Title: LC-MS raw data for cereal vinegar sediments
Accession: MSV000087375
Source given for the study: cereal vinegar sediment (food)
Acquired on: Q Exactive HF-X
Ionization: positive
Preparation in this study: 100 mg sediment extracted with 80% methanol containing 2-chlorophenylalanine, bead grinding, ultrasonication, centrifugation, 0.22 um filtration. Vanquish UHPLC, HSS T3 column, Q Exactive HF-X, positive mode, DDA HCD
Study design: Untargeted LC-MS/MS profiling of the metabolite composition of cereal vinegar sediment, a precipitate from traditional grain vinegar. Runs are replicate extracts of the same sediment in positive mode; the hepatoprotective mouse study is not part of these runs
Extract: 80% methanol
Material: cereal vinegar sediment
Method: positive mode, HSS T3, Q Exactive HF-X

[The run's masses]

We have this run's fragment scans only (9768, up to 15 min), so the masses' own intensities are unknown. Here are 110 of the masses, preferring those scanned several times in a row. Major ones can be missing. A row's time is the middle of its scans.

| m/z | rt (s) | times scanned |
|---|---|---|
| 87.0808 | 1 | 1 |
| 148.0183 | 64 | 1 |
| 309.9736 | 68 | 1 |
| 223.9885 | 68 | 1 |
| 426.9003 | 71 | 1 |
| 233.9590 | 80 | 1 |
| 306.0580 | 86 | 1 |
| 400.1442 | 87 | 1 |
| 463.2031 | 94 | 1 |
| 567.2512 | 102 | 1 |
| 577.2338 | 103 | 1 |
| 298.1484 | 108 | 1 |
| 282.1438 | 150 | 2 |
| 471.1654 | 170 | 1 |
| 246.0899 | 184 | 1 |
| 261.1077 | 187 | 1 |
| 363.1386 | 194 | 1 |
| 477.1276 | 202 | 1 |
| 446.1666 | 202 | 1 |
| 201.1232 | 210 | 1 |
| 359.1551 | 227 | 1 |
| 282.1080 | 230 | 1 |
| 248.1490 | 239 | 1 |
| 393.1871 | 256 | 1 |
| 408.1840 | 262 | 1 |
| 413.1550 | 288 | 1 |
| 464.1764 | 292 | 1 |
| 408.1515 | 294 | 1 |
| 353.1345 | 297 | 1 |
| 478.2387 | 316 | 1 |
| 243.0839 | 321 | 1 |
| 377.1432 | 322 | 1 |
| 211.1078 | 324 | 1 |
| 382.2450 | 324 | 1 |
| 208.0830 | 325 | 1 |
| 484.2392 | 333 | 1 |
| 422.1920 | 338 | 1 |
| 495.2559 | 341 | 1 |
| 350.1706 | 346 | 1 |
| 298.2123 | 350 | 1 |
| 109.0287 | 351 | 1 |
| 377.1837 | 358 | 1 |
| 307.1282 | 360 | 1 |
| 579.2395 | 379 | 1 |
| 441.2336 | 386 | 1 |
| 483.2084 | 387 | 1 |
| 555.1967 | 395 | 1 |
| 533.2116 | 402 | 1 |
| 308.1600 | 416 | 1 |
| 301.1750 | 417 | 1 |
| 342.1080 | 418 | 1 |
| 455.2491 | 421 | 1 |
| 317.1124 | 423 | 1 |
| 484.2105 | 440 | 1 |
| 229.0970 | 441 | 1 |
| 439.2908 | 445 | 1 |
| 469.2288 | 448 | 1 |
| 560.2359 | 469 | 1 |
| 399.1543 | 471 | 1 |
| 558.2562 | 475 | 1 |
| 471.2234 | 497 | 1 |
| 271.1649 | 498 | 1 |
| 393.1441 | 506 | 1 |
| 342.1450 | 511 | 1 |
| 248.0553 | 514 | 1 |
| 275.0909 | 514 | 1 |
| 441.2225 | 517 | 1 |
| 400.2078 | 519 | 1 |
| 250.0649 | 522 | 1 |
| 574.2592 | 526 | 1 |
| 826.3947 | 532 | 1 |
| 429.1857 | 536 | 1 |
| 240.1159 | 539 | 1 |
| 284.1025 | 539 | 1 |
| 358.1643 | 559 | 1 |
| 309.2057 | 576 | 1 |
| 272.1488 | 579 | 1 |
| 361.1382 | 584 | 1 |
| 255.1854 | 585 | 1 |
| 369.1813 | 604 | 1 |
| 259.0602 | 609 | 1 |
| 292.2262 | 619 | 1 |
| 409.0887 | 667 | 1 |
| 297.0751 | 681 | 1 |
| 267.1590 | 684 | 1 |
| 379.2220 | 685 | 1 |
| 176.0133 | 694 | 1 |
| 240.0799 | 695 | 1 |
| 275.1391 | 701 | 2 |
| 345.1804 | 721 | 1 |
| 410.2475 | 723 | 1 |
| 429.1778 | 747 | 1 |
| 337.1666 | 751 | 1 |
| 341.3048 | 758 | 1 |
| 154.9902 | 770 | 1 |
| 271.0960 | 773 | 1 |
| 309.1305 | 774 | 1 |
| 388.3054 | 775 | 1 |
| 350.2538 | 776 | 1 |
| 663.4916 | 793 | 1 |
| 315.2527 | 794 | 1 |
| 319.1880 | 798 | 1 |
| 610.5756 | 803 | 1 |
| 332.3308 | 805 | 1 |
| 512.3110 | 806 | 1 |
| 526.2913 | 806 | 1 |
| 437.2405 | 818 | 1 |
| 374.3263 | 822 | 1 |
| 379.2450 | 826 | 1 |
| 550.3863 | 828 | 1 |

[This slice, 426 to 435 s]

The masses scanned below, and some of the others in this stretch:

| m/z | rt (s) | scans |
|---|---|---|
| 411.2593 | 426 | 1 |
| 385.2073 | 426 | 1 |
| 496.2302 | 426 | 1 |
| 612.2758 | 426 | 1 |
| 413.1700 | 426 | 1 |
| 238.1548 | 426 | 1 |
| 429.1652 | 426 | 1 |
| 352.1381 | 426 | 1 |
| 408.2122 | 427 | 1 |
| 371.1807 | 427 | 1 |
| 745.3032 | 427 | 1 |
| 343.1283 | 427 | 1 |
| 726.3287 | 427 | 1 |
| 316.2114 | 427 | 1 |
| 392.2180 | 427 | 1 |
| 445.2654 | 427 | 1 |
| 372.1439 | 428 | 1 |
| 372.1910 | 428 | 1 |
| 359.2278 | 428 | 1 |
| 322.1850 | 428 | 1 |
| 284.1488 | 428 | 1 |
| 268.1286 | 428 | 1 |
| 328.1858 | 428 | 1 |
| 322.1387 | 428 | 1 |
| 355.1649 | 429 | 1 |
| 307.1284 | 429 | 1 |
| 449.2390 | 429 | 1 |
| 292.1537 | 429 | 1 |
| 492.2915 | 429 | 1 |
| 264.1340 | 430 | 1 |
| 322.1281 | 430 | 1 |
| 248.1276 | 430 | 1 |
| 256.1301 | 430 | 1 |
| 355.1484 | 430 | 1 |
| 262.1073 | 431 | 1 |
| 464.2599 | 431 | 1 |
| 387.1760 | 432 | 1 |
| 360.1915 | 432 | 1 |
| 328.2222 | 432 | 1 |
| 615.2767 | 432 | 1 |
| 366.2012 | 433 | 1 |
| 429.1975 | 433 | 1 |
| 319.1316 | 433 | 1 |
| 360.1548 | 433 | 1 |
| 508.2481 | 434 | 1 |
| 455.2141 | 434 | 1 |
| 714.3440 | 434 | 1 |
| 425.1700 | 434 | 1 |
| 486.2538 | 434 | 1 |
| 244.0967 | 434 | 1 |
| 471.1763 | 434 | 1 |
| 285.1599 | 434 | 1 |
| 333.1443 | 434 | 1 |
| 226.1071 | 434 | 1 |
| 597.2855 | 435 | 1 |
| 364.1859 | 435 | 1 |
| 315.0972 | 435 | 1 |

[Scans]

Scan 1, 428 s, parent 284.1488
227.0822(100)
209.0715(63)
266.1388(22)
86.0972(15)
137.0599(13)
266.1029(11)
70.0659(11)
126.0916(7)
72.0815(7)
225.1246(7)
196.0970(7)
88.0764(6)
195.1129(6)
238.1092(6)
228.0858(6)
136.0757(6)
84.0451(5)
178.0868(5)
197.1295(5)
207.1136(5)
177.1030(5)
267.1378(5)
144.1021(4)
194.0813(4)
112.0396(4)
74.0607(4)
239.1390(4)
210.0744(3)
Ion formula probably C14H22NO5+. Another ion of the same compound would help confirm this. Some main peaks are unassigned, so the spectrum may be mixed.

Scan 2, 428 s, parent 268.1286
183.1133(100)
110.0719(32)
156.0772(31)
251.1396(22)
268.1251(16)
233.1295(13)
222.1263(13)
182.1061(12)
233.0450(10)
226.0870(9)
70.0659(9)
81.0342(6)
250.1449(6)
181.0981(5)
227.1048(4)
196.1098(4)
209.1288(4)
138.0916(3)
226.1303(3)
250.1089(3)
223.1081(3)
Tentative formulas, best first: C12H18N3O4+, score 0.88. The first would be C12H17N3O4 as [M+H]+. Under C12H18N3O4+: assigned product ions: 183.1133 C9H15N2O2+, 181.0981 C9H13N2O2+, 156.0772 C6H10N3O2+, 110.0719 C5H8N3+, 81.0342 C5H5O+, 70.0659 C4H8N+. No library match.

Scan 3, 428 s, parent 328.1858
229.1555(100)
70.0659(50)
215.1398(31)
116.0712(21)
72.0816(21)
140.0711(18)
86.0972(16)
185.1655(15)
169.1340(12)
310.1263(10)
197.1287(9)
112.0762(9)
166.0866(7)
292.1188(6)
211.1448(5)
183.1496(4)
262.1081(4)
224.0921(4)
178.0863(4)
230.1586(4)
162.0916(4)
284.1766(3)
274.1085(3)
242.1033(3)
Ion formula probably C15H26N3O5+. Another ion of the same compound would help confirm this. Confidence 0.57.
Assigned peaks: 229.1555 C11H21N2O3+ (loss of C4H5NO2) | 224.0921 C11H14NO4+ | 215.1398 C10H19N2O3+ | 211.1448 C11H19N2O2+ | 197.1287 C10H17N2O2+ | 185.1655 C10H21N2O+ | 183.1496 C10H19N2O+ | 169.1340 C9H17N2O+ | 166.0866 C9H12NO2+ | 140.0711 C7H10NO2+ | 116.0712 C5H10NO2+ | 112.0762 C6H10NO+ | 86.0972 C5H12N+ | 72.0816 C4H10N+ | 70.0659 C4H8N+

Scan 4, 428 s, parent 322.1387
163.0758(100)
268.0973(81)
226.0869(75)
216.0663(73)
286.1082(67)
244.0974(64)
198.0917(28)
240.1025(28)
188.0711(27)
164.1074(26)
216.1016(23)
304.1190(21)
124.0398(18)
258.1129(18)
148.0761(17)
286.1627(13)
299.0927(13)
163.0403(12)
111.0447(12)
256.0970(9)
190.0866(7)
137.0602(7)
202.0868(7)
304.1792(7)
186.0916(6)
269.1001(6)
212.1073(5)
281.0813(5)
Likely calcium adduct ion: CaC15H26N2OS+. Confidence 0.55.

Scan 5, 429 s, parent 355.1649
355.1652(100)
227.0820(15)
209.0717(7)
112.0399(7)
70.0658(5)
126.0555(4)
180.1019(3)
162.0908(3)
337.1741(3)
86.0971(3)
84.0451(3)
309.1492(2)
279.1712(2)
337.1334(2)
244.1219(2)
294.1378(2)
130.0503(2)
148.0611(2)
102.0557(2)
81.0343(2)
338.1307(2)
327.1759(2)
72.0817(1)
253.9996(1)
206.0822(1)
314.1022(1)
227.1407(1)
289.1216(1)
Ion formula probably C20H23N2O4+. Confidence 0.63.
Assigned peaks: 355.1652 C20H23N2O4+ precursor | 337.1334 C20H19NO4+• | 294.1378 C18H18N2O2+• | 244.1219 C14H16N2O2+• | 227.0820 C13H11N2O2+ | 209.0717 C13H9N2O+ | 206.0822 C11H12NO3+ | 180.1019 C10H14NO2+ | 148.0611 C5H10NO4+ | 130.0503 C5H8NO3+ | 126.0555 C6H8NO2+ | 112.0399 C5H6NO2+ | 102.0557 C4H8NO2+ | 86.0971 C5H12N+ | 84.0451 C4H6NO+ | 81.0343 C5H5O+ | 72.0817 C4H10N+ | 70.0658 C4H8N+

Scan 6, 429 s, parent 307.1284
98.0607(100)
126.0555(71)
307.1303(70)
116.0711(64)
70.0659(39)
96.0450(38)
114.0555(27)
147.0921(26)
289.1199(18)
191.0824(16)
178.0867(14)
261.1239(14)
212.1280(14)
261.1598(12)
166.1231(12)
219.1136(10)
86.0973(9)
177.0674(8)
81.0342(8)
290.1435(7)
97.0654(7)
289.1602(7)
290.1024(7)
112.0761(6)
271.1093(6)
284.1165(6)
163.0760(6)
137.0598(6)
C15H19N2O5+; most likely C15H18N2O5 as [M+H]+. No structure assigned. Confidence 0.86.
Assigned peaks: 307.1303 C15H19N2O5+ precursor | 289.1199 C15H17N2O4+ (loss of H2O) | 271.1093 C15H15N2O3+ (loss of 2 H2O) | 261.1239 C14H17N2O3+ (loss of CH2O2) | 219.1136 C12H15N2O2+ (loss of C3H4O3) | 191.0824 C10H11N2O2+ | 178.0867 C10H12NO2+ | 177.0674 C9H9N2O2+ | 166.1231 C10H16NO+ | 163.0760 C10H11O2+ | 147.0921 C9H11N2+ | 137.0598 C8H9O2+ | 126.0555 C6H8NO2+ | 116.0711 C5H10NO2+ | 114.0555 C5H8NO2+ | 112.0761 C6H10NO+ | 98.0607 C5H8NO+ | 97.0654 C6H9O+ | 96.0450 C5H6NO+ | 86.0973 C5H12N+ | 81.0342 C5H5O+ | 70.0659 C4H8N+

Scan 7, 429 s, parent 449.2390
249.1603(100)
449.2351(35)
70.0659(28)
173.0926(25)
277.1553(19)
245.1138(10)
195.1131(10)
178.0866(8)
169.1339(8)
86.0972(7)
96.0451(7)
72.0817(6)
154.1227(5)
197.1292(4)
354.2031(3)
C22H33N4O6+; most likely C22H32N4O6 as [M+H]+. No structure assigned. Confidence 0.84.
Assigned peaks: 277.1553 C15H21N2O3+ | 249.1603 C14H21N2O2+ | 245.1138 C10H17N2O5+ | 197.1292 C10H17N2O2+ | 195.1131 C10H15N2O2+ | 178.0866 C10H12NO2+ | 173.0926 C7H13N2O3+ | 169.1339 C9H17N2O+ | 154.1227 C9H16NO+ | 96.0451 C5H6NO+ | 86.0972 C5H12N+ | 72.0817 C4H10N+ | 70.0659 C4H8N+

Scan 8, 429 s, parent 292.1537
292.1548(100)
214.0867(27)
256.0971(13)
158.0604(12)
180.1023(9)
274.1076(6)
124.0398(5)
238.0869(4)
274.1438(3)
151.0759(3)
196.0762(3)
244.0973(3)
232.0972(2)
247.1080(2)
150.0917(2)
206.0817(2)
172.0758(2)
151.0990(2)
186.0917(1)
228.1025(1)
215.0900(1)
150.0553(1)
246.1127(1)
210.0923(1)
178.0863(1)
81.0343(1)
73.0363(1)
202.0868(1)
Precursor loses H2O to 274.1438. Small ions: 150.0917 C9H12NO+, 124.0398 C6H6NO2+. No confident formula. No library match.

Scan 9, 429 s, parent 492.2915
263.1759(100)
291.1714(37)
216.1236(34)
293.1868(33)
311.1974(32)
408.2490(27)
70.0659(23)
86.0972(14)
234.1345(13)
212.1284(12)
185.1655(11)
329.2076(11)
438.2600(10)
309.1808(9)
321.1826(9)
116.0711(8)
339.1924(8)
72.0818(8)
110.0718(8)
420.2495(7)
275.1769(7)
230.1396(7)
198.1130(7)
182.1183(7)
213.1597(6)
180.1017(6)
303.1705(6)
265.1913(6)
C22H42N3O9+; most likely C22H41N3O9 as [M+H]+. No structure assigned. Confidence 0.78.
Assigned peaks: 329.2076 C16H29N2O5+ | 311.1974 C16H27N2O4+ | 265.1913 C15H25N2O2+ | 263.1759 C15H23N2O2+ | 234.1345 C10H20NO5+ | 230.1396 C11H20NO4+ | 216.1236 C10H18NO4+ | 213.1597 C11H21N2O2+ | 212.1284 C11H18NO3+ | 198.1130 C10H16NO3+ | 185.1655 C10H21N2O+ | 182.1183 C10H16NO2+ | 180.1017 C10H14NO2+ | 116.0711 C5H10NO2+ | 110.0718 C5H8N3+ | 86.0972 C5H12N+ | 72.0818 C4H10N+ | 70.0659 C4H8N+
Candidates for C22H41N3O9 [M+H]+, with the chance of each: 12% CC(C)CC(NC(=O)C(NCC(=O)C(O)C(O)C(O)CO)C(C)C)C(=O)NC(C(=O)O)C(C)C (in silico) | 88% other

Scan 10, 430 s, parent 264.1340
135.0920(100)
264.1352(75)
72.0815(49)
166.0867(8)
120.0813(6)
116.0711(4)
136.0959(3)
Ion formula probably C13H18N3O3+. Confidence 0.59.
Assigned peaks: 264.1352 C13H18N3O3+ precursor | 166.0867 C9H12NO2+ (loss of C4H6N2O) | 135.0920 C8H11N2+ | 120.0813 C8H10N+ | 116.0711 C5H10NO2+ | 72.0815 C4H10N+

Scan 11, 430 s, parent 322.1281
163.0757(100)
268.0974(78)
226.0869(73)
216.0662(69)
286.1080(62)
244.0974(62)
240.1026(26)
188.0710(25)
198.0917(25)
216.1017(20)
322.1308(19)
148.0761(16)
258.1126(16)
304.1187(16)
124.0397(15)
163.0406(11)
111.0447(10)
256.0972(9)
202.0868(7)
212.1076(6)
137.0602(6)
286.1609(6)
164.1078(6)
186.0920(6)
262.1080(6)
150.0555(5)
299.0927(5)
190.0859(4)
C16H20NO6+; most likely C16H19NO6 as [M+H]+. No structure assigned. Confidence 0.86.
Assigned peaks: 322.1308 C16H20NO6+ precursor | 304.1187 C16H18NO5+ (loss of H2O) | 286.1080 C16H16NO4+ (loss of 2 H2O) | 268.0974 C16H14NO3+ (loss of 3 H2O) | 262.1080 C14H16NO4+ (loss of C2H4O2) | 258.1126 C15H16NO3+ (loss of CH2O2 + H2O) | 256.0972 C15H14NO3+ | 244.0974 C14H14NO3+ (loss of C2H6O3) | 240.1026 C15H14NO2+ | 226.0869 C14H12NO2+ | 216.0662 C12H10NO3+ | 212.1076 C14H14NO+ | 202.0868 C12H12NO2+ | 198.0917 C13H12NO+ | 188.0710 C11H10NO2+ | 186.0920 C12H12NO+ | 164.1078 C10H14NO+ | 163.0757 C10H11O2+ | 163.0406 C9H7O3+ | 150.0555 C8H8NO2+ | 148.0761 C9H10NO+ | 137.0602 C8H9O2+ | 124.0397 C6H6NO2+ | 111.0447 C6H7O2+

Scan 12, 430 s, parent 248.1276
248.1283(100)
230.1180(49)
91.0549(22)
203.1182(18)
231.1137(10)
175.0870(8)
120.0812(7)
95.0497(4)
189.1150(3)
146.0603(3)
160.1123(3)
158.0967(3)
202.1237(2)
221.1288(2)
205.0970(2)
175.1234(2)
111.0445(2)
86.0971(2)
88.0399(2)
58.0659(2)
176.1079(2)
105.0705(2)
Ion formula C14H18NO3+; adduct and structure open. Confidence 0.97.
Assigned peaks: 248.1283 C14H18NO3+ precursor | 230.1180 C14H16NO2+ (loss of H2O) | 202.1237 C13H16NO+ (loss of CH2O2) | 160.1123 C11H14N+ (loss of C3H4O3) | 158.0967 C11H12N+ (loss of C3H6O3) | 146.0603 C9H8NO+ | 120.0812 C8H10N+ | 95.0497 C6H7O+ | 91.0549 C7H7+

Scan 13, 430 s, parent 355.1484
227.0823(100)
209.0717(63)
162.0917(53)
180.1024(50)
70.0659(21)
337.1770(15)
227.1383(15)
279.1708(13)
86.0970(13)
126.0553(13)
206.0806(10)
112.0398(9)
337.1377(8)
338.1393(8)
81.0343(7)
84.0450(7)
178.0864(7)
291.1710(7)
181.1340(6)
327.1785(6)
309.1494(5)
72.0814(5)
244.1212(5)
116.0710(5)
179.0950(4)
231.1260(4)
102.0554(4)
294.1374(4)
Small ions: 162.0917 C10H12NO+, 126.0553 C6H8NO2+, 112.0398 C5H6NO2+, 86.0970 C5H12N+, 84.0450 C4H6NO+, 81.0343 C5H5O+, 72.0814 C4H10N+, 70.0659 C4H8N+. No confident formula. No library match.

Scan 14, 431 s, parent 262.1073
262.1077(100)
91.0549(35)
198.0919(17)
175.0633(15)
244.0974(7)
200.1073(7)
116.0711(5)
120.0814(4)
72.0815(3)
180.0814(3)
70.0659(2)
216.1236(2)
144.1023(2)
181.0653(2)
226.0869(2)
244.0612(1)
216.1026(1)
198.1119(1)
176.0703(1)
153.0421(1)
C14H16NO4+; most likely C14H15NO4 as [M+H]+. No structure assigned. Confidence 0.95.
Assigned peaks: 262.1077 C14H16NO4+ precursor | 244.0974 C14H14NO3+ (loss of H2O) | 226.0869 C14H12NO2+ (loss of 2 H2O) | 200.1073 C13H14NO+ (loss of CH2O3) | 198.0919 C13H12NO+ (loss of CH2O2 + H2O) | 181.0653 C13H9O+ | 180.0814 C13H10N+ | 175.0633 C10H9NO2+• | 120.0814 C8H10N+ | 116.0711 C5H10NO2+ | 91.0549 C7H7+ | 72.0815 C4H10N+ | 70.0659 C4H8N+

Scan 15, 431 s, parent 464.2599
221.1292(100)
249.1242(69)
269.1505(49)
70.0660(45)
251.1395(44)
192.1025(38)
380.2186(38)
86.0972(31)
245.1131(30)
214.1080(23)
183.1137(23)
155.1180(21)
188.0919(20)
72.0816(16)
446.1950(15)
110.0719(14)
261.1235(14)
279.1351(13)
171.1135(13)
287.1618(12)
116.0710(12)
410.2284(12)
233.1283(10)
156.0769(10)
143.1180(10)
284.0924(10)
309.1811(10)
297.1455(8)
Ion formula probably C20H38N3O9+. The call may need more than this one scan. Confidence 0.55.
Assigned peaks: 380.2186 C19H30N3O5+ | 287.1618 C13H23N2O5+ | 269.1505 C13H21N2O4+ | 251.1395 C13H19N2O3+ | 249.1242 C13H17N2O3+ | 221.1292 C12H17N2O2+ | 214.1080 C10H16NO4+ | 192.1025 C11H14NO2+ | 188.0919 C8H14NO4+ | 183.1137 C9H15N2O2+ | 171.1135 C8H15N2O2+ | 156.0769 C6H10N3O2+ | 155.1180 C8H15N2O+ | 143.1180 C7H15N2O+ | 116.0710 C5H10NO2+ | 110.0719 C5H8N3+ | 86.0972 C5H12N+ | 72.0816 C4H10N+ | 70.0660 C4H8N+

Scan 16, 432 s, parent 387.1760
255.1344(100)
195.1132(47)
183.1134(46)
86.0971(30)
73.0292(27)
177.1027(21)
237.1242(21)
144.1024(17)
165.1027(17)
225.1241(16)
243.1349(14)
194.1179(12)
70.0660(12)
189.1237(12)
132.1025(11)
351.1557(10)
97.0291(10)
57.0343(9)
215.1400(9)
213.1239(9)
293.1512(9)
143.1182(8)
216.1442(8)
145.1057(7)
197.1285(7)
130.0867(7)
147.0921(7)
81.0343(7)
Precursor loses C5H8O4 to 255.1344, C6H10O5 to 225.1241. Tentative formulas, best first: C17H27N2O8+, score 0.59. Under C17H27N2O8+: fragments: 351.1557 C17H23N2O6+, 293.1512 C15H21N2O4+, 255.1344 C12H19N2O4+, 243.1349 C11H19N2O4+, 237.1242 C12H17N2O3+, 225.1241 C11H17N2O3+, 215.1400 C10H19N2O3+, 213.1239 C10H17N2O3+, 197.1285 C10H17N2O2+, 195.1132 C10H15N2O2+, 194.1179 C11H16NO2+, 189.1237 C8H17N2O3+, 183.1134 C9H15N2O2+, 177.1027 C10H13N2O+, 165.1027 C9H13N2O+, 147.0921 C9H11N2+, 144.1024 C7H14NO2+, 143.1182 C7H15N2O+, 132.1025 C6H14NO2+, 130.0867 C6H12NO2+, 97.0291 C5H5O2+, 86.0971 C5H12N+, 81.0343 C5H5O+, 73.0292 C3H5O2+, 70.0660 C4H8N+, 57.0343 C3H5O+. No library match.

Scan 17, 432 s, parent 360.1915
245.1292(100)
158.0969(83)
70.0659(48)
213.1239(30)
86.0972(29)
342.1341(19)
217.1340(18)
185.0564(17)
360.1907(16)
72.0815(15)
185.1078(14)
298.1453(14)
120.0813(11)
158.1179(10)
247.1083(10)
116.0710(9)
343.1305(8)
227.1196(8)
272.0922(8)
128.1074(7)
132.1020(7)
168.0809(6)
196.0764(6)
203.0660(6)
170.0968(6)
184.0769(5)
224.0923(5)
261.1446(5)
C19H26N3O4+; most likely C19H25N3O4 as [M+H]+. No structure assigned. Confidence 0.82.
Assigned peaks: 360.1907 C19H26N3O4+ precursor | 298.1453 C18H20NO3+ (loss of CH6N2O) | 272.0922 C15H14NO4+ (loss of C4H12N2) | 247.1083 C13H15N2O3+ | 245.1292 C14H17N2O2+ | 227.1196 C14H15N2O+ | 224.0923 C11H14NO4+ | 217.1340 C13H17N2O+ | 213.1239 C10H17N2O3+ | 196.0764 C13H10NO+ | 185.1078 C12H13N2+ | 185.0564 C7H9N2O4+ | 184.0769 C12H10NO+ | 170.0968 C12H12N+ | 168.0809 C12H10N+ | 158.1179 C8H16NO2+ | 158.0969 C11H12N+ | 132.1020 C6H14NO2+ | 128.1074 C7H14NO+ | 120.0813 C8H10N+ | 116.0710 C5H10NO2+ | 86.0972 C5H12N+ | 72.0815 C4H10N+ | 70.0659 C4H8N+

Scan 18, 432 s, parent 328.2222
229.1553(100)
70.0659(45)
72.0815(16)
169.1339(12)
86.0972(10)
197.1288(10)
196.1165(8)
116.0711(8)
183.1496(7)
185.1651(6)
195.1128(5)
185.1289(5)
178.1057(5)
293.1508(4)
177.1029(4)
Tentatively Diprotin B, CC(C)CC(NC(=O)C1CCCN1C(=O)C(N)C(C)C)C(=O)O or a related isomer (C16H29N3O4, [M+H]+). Confidence 0.52. Class: Carboxylic acids and derivatives.
Assigned peaks: 229.1553 C11H21N2O3+ (loss of C5H9NO) | 197.1288 C10H17N2O2+ | 195.1128 C10H15N2O2+ | 185.1651 C10H21N2O+ | 185.1289 C9H17N2O2+ | 183.1496 C10H19N2O+ | 169.1339 C9H17N2O+ | 116.0711 C5H10NO2+ | 86.0972 C5H12N+ | 72.0815 C4H10N+ | 70.0659 C4H8N+
Candidates for C16H29N3O4 [M+H]+, with the chance of each: 30% Diprotin B, CC(C)CC(NC(=O)C1CCCN1C(=O)C(N)C(C)C)C(=O)O | 11% CCC(C)C(NC(=O)C1CCCN1C(=O)C(N)C(C)C)C(=O)O | 59% other

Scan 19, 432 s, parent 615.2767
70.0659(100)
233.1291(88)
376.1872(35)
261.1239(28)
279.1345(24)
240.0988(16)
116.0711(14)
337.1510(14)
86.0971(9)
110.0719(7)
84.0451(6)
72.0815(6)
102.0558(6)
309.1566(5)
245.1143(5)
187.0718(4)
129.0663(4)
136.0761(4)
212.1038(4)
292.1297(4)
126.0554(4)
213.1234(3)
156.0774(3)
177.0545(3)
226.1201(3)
Small ions: 116.0711 C5H10NO2+, 110.0719 C5H8N3+, 102.0558 C4H8NO2+, 86.0971 C5H12N+, 84.0451 C4H6NO+, 72.0815 C4H10N+, 70.0659 C4H8N+. Tentative formulas, best first: C29H39N6O9+, score 0.08. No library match.

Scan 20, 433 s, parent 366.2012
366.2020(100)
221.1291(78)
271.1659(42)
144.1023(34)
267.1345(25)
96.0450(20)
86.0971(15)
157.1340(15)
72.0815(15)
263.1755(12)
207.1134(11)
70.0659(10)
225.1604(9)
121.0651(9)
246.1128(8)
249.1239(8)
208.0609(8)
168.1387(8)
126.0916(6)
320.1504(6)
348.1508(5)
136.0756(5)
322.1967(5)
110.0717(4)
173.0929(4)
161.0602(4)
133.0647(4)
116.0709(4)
Small ions: 173.0929 C7H13N2O3+, 168.1387 C10H18NO+, 157.1340 C8H17N2O+, 144.1023 C7H14NO2+, 126.0916 C7H12NO+, 121.0651 C8H9O+, 110.0717 C5H8N3+, 96.0450 C5H6NO+, 86.0971 C5H12N+, 72.0815 C4H10N+, 70.0659 C4H8N+. No confident formula. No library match.

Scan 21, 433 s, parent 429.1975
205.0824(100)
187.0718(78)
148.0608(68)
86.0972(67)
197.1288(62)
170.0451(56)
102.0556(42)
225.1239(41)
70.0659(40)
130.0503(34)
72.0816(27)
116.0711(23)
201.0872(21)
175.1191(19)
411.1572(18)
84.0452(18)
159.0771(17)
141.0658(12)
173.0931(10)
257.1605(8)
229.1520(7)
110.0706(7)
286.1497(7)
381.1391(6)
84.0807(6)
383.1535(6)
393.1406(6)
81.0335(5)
Small ions: 173.0931 C7H13N2O3+, 159.0771 C6H11N2O3+, 148.0608 C5H10NO4+, 130.0503 C5H8NO3+, 116.0711 C5H10NO2+, 102.0556 C4H8NO2+, 86.0972 C5H12N+, 84.0807 C5H10N+, 84.0452 C4H6NO+, 81.0335 C5H5O+, 72.0816 C4H10N+, 70.0659 C4H8N+. Tentative formulas, best first: C18H29N4O8+, score 0.30. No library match.

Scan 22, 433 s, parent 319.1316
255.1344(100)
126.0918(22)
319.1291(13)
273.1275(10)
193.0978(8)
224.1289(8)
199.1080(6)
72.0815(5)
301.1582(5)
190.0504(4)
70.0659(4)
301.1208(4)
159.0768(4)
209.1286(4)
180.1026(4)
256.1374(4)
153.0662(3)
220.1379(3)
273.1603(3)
Tentative formulas, best first: C13H23N2O5S+, score 0.85. The first would be C13H22N2O5S as [M+H]+. Under C13H23N2O5S+: peaks explained: 273.1275 C12H21N2O3S+, 255.1344 C12H19N2O4+, 224.1289 C12H18NO3+, 209.1286 C11H17N2O2+, 199.1080 C9H15N2O3+, 193.0978 C10H13N2O2+, 190.0504 C10H8NO3+, 180.1026 C10H14NO2+, 159.0768 C6H11N2O3+, 126.0918 C7H12NO+, 72.0815 C4H10N+, 70.0659 C4H8N+. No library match.

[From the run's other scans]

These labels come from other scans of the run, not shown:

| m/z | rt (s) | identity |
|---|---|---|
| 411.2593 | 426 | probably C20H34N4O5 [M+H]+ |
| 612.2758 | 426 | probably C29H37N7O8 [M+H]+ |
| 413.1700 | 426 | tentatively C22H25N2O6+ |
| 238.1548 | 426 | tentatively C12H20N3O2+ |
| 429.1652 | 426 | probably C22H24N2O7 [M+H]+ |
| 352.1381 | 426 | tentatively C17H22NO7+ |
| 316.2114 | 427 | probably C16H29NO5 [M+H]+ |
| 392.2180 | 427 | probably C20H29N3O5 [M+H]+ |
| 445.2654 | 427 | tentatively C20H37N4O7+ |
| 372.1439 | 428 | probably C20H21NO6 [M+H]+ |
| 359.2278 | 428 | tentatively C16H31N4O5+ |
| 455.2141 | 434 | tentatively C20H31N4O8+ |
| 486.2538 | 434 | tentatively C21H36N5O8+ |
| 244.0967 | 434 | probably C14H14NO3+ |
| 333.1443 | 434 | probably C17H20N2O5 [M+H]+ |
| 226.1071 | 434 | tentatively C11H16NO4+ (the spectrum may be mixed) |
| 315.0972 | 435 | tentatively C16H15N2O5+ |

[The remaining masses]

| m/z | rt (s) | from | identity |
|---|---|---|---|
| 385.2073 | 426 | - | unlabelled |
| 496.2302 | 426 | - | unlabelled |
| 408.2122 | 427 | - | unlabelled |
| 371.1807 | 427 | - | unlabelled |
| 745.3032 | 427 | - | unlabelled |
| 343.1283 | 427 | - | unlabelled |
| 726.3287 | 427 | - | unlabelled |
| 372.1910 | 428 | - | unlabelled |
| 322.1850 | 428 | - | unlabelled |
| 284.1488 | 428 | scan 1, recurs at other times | tentatively C14H22NO5+ (the spectrum may be mixed) (perhaps background, or a peak's tail) |
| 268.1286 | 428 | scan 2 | unlabelled |
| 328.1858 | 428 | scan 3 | tentatively C15H26N3O5+ |
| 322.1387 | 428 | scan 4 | probably a calcium adduct ion |
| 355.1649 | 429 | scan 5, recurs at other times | tentatively C20H23N2O4+ (perhaps background, or a peak's tail) |
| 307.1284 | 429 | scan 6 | probably C15H18N2O5 [M+H]+ |
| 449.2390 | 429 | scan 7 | probably C22H32N4O6 [M+H]+ |
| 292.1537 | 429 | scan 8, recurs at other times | unlabelled (perhaps background, or a peak's tail) |
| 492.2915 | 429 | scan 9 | probably C22H41N3O9 [M+H]+ |
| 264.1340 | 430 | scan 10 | tentatively C13H18N3O3+ |
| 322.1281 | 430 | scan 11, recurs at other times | probably C16H19NO6 [M+H]+ (perhaps background, or a peak's tail) |
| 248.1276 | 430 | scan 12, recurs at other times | C14H18NO3+ (perhaps background, or a peak's tail) |
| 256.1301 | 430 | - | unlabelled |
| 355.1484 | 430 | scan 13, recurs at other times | unlabelled (perhaps background, or a peak's tail) |
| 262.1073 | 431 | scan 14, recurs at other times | probably C14H15NO4 [M+H]+ (perhaps background, or a peak's tail) |
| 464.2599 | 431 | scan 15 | tentatively C20H38N3O9+ |
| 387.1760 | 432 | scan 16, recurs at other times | unlabelled (perhaps background, or a peak's tail) |
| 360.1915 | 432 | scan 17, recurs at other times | probably C19H25N3O4 [M+H]+ (perhaps background, or a peak's tail) |
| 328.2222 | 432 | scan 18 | tentatively Diprotin B or an isomer, C16H29N3O4 [M+H]+ |
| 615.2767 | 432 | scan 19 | unlabelled |
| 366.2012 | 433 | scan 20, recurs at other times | unlabelled (perhaps background, or a peak's tail) |
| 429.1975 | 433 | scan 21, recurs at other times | unlabelled (perhaps background, or a peak's tail) |
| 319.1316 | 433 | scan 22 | unlabelled |
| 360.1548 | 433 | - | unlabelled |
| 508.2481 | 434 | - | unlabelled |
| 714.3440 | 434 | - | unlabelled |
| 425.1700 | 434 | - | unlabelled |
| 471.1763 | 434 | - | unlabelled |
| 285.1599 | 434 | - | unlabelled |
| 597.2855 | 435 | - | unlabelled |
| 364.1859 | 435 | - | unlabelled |